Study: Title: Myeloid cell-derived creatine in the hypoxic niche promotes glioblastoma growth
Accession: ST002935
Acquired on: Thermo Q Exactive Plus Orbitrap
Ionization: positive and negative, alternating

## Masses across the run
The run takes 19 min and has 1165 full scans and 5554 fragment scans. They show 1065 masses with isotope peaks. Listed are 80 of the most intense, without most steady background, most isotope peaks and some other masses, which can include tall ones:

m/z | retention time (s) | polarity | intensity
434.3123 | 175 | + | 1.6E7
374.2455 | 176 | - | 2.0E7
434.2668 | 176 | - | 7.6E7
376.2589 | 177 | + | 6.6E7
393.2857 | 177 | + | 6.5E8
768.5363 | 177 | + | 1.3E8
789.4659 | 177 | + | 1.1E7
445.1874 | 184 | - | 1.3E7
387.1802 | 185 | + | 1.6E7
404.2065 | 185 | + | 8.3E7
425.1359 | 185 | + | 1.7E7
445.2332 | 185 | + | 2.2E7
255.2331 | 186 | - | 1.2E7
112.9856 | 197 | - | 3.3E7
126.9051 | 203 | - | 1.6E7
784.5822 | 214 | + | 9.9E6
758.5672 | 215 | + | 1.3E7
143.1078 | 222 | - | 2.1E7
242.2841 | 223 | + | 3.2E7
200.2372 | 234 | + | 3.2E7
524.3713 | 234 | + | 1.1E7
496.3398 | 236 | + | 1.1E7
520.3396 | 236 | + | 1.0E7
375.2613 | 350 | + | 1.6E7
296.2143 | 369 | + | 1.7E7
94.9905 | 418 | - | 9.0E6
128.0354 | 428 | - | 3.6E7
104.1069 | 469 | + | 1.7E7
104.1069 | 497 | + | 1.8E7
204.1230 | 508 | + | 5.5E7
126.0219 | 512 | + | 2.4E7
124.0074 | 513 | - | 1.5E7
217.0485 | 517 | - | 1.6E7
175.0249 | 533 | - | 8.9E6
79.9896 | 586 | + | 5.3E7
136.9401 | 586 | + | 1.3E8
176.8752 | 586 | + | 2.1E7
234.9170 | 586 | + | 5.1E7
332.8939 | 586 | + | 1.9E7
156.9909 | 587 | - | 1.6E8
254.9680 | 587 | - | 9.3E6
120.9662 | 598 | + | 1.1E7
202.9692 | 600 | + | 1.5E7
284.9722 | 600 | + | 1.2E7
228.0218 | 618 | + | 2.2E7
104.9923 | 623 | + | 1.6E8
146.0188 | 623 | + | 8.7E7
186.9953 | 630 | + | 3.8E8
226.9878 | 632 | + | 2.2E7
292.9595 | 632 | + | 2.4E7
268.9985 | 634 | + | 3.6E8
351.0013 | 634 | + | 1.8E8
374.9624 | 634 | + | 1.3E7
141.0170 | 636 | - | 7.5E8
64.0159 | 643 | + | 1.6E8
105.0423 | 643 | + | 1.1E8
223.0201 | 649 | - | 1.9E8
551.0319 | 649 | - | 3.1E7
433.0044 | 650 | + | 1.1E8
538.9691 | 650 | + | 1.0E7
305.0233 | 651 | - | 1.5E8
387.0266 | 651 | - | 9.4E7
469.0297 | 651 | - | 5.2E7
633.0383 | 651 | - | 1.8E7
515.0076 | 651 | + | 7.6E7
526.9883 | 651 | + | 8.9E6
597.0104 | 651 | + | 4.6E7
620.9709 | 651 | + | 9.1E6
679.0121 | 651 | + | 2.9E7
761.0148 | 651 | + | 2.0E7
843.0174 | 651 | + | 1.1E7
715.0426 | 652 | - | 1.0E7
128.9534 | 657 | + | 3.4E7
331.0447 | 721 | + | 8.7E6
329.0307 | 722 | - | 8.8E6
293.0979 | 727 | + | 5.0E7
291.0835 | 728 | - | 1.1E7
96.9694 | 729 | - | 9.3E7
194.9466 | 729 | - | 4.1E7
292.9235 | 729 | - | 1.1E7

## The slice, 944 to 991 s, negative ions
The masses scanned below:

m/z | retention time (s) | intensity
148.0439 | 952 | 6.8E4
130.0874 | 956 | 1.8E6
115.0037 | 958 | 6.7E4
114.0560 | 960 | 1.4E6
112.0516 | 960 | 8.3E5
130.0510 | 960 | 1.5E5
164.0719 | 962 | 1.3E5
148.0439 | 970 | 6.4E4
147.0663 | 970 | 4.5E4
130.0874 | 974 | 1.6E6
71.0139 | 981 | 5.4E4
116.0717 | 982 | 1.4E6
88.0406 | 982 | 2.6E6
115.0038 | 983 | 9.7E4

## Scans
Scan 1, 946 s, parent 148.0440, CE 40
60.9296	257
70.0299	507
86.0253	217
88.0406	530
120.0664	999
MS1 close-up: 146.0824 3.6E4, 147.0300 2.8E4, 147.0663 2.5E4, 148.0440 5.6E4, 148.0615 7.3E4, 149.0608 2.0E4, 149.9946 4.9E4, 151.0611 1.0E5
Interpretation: The ion is C5H10NO2S-. The spectrum may be mixed.

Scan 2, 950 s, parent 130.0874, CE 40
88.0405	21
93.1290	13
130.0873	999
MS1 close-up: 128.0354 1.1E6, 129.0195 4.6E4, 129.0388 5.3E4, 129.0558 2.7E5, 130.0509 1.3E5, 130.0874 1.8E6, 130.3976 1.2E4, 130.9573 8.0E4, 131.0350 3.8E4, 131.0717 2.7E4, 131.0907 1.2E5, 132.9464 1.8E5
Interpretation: The ion is C6H12NO2-. A better scan would help confirm this.
Peaks: 130.0873 = precursor; 88.0405 = C3H6NO2- (loss of C3H6)

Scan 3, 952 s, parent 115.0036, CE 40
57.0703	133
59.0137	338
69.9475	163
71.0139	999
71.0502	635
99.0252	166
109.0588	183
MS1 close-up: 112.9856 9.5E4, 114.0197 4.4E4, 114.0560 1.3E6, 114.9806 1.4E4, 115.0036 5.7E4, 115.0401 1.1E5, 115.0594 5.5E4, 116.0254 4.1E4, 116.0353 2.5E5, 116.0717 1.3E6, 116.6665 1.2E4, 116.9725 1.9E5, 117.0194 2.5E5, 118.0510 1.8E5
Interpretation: [M-H-H2O]- of C4H6O5; best candidate, uncertain: Malic acid, O=C(O)CC(O)C(=O)O. Another ion of the same compound would help confirm this. The spectrum may be mixed.
Peaks: 71.0139 = C3H3O2- (loss of CO2); 59.0137 = C2H3O2- (loss of C2O2)

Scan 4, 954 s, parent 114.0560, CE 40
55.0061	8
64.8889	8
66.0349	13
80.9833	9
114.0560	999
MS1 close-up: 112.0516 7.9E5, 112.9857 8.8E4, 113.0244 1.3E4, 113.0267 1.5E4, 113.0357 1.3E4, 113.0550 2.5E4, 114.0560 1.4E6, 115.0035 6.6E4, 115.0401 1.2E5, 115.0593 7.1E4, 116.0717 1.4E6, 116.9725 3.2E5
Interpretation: C5H8NO2-; most likely C5H9NO2 as [M-H]-. No structure assigned.
Peaks: 114.0560 = precursor; 66.0349 = C4H4N- (loss of CH4O2)
Possible structures for C5H9NO2 [M-H]- (probability): 2-(2-hydroxyethylamino)prop-2-enal, C=C(C=O)NCCO: 0.06; N-Allylglycine, C=CCNCC(=O)O: 0.04; other: 0.90

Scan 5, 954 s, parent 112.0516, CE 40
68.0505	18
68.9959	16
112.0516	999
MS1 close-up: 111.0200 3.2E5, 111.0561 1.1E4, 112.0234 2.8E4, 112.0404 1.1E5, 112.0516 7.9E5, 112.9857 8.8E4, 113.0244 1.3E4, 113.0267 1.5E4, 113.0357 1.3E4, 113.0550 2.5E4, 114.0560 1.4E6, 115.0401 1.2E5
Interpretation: C4H6N3O-; most likely C4H7N3O as [M-H]-. No structure assigned.

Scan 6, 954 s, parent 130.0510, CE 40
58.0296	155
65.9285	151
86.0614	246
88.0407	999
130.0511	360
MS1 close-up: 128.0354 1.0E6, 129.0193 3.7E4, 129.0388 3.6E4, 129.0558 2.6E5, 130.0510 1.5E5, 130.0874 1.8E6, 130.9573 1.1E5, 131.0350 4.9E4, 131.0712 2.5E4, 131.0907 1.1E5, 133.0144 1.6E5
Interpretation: Tentatively N-acetylalanine, CC(=O)NC(C)C(=O)O or a related isomer (C5H9NO3, [M-H]-). Class: Carboxylic acids and derivatives. The spectrum may be mixed.
Peaks: 130.0511 = precursor; 88.0407 = C3H6NO2- (loss of C2H2O); 86.0614 = C4H8NO- (loss of CO2); 58.0296 = C2H4NO- (loss of C3H4O2)
Possible structures for C5H9NO3 [M-H]- (probability): N-acetylalanine, CC(=O)NC(C)C(=O)O: 0.25; N-Acetyl-beta-alanine, CC(=O)NCCC(=O)O: 0.17; other: 0.58

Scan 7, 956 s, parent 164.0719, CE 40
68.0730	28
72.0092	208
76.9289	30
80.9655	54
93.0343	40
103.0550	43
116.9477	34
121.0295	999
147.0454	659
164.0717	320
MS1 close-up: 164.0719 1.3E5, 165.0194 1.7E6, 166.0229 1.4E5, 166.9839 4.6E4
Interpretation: [M-H]- of C9H11NO2; best candidate, uncertain: Phenylalanine, NC(Cc1ccccc1)C(=O)O.
Peaks: 164.0717 = precursor; 147.0454 = C9H7O2- (loss of NH3); 121.0295 = C7H5O2- (loss of C2H5N); 103.0550 = C8H7- (loss of CH3NO2); 72.0092 = C2H2NO2- (loss of C7H8)
Possible structures for C9H11NO2 [M-H]- (probability): Phenylalanine, NC(Cc1ccccc1)C(=O)O: 0.54; other: 0.46

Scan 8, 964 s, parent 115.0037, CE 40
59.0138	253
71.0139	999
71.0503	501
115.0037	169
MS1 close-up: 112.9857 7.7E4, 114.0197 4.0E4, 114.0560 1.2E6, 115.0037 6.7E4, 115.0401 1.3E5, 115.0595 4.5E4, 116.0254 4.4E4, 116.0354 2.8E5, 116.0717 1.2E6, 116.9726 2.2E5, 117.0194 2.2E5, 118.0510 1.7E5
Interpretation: Tentatively Fumaric acid, O=C(O)C=CC(=O)O or a related isomer (C4H4O4, [M-H]-). The spectrum may be mixed.
Peaks: 115.0037 = precursor; 71.0139 = C3H3O2- (loss of CO2); 59.0138 = C2H3O2- (loss of C2O2)
Possible structures for C4H4O4 [M-H]- (probability): Fumaric acid, O=C(O)C=CC(=O)O: 0.45; other: 0.55

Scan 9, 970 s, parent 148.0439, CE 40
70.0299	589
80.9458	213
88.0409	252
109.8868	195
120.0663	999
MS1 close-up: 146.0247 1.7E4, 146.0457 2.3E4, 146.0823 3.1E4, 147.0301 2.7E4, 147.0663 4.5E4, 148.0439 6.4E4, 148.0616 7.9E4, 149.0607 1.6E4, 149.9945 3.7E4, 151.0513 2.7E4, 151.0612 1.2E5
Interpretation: The ion is C5H10NO2S-. A better scan would help confirm this. Much of the strong signal is not assigned to this ion. The spectrum may be mixed.

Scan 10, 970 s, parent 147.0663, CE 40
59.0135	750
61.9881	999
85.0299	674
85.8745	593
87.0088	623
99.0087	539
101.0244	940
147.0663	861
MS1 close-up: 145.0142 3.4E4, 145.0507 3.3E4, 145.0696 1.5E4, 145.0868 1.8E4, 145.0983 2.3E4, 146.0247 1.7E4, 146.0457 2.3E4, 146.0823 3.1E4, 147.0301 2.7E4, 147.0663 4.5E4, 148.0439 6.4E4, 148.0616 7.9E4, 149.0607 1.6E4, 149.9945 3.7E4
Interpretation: The ion is C6H11O4-.
Peaks: 147.0663 = precursor; 101.0244 = C4H5O3- (loss of C2H6O); 99.0087 = C4H3O3-; 87.0088 = C3H3O3- (loss of C3H8O); 85.0299 = C4H5O2- (loss of C2H6O2); 59.0135 = C2H3O2- (loss of C4H8O2)

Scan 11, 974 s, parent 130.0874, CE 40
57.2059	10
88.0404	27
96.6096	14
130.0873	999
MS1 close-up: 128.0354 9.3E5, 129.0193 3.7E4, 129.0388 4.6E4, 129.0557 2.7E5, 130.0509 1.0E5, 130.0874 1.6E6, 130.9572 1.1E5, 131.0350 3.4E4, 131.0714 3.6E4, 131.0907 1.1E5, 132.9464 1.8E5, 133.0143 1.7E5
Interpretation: The ion is C6H12NO2-. A better scan would help confirm this.
Peaks: 130.0873 = precursor; 88.0404 = C3H6NO2- (loss of C3H6)

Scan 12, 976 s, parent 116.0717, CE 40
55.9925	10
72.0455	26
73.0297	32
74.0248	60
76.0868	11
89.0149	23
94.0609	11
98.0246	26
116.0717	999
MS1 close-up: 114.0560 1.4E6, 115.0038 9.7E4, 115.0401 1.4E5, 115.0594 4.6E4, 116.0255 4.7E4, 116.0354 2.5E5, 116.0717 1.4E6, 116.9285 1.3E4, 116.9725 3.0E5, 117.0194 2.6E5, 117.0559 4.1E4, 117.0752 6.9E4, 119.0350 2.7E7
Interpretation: The ion is C5H10NO2-. A better scan would help confirm this.
Peaks: 116.0717 = precursor; 74.0248 = C2H4NO2- (loss of C3H6); 73.0297 = C3H5O2- (loss of C2H5N); 72.0455 = C3H6NO- (loss of C2H4O)

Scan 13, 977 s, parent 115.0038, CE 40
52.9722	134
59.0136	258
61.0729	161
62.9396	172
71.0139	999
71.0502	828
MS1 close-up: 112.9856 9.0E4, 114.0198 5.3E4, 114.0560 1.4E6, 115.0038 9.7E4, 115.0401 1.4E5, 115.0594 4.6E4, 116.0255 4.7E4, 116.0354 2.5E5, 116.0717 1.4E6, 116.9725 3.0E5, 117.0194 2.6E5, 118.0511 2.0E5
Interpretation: The ion is C4H3O4-. Another ion of the same compound would help confirm this. The spectrum may be mixed.

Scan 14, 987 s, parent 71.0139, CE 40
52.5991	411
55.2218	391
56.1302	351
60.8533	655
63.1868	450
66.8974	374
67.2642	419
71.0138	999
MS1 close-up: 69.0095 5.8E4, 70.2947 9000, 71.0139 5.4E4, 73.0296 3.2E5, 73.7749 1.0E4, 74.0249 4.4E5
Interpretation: The ion is C3H3O2-. Possibly formed in the source. Much of the strong signal is not assigned to this ion.

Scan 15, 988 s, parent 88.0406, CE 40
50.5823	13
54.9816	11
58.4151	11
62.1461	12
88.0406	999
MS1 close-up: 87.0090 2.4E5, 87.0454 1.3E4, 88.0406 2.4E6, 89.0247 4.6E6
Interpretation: The ion is C3H6NO2-. Possibly formed in the source.

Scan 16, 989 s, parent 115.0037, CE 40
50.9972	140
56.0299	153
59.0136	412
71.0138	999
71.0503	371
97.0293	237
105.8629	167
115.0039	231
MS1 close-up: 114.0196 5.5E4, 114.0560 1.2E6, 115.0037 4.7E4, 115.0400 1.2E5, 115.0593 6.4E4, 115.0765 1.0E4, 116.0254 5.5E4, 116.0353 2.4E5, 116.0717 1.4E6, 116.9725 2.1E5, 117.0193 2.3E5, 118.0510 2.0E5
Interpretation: [M-H-H2O]- of C4H6O5; best candidate, uncertain: Malic acid, O=C(O)CC(O)C(=O)O. Another ion of the same compound would help confirm this. The spectrum may be mixed.
Peaks: 115.0039 = precursor; 71.0138 = C3H3O2- (loss of CO2); 59.0136 = C2H3O2- (loss of C2O2)

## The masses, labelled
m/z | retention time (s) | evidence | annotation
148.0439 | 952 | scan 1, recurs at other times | probably C5H10NO2S- (the spectrum may be mixed) (perhaps background, or a peak's tail)
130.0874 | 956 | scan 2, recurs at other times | probably C6H12NO2- (perhaps background, or a peak's tail)
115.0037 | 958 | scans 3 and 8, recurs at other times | tentatively Malic acid, C4H6O5 [M-H-H2O]- (the spectrum may be mixed) (perhaps background, or a peak's tail)
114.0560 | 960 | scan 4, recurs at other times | probably C5H9NO2 [M-H]- (perhaps background, or a peak's tail)
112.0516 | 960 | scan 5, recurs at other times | probably C4H7N3O [M-H]- (perhaps background, or a peak's tail)
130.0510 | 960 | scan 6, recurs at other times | tentatively N-acetylalanine or an isomer, C5H9NO3 [M-H]- (the spectrum may be mixed) (perhaps background, or a peak's tail)
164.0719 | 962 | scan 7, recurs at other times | tentatively Phenylalanine, C9H11NO2 [M-H]- (perhaps background, or a peak's tail)
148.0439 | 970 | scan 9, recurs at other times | probably C5H10NO2S- (the spectrum may be mixed) (perhaps background, or a peak's tail)
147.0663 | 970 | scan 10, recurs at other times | C6H11O4- (perhaps background, or a peak's tail)
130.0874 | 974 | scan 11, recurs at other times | probably C6H12NO2- (perhaps background, or a peak's tail)
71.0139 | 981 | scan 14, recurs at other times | probably C3H3O2- (the spectrum may be mixed) (perhaps background, or a peak's tail)
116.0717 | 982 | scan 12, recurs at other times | probably C5H10NO2- (perhaps background, or a peak's tail)
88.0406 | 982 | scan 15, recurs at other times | probably C3H6NO2- (perhaps background, or a peak's tail)
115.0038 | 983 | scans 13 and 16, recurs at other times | tentatively Malic acid, C4H6O5 [M-H-H2O]- (the spectrum may be mixed) (perhaps background, or a peak's tail)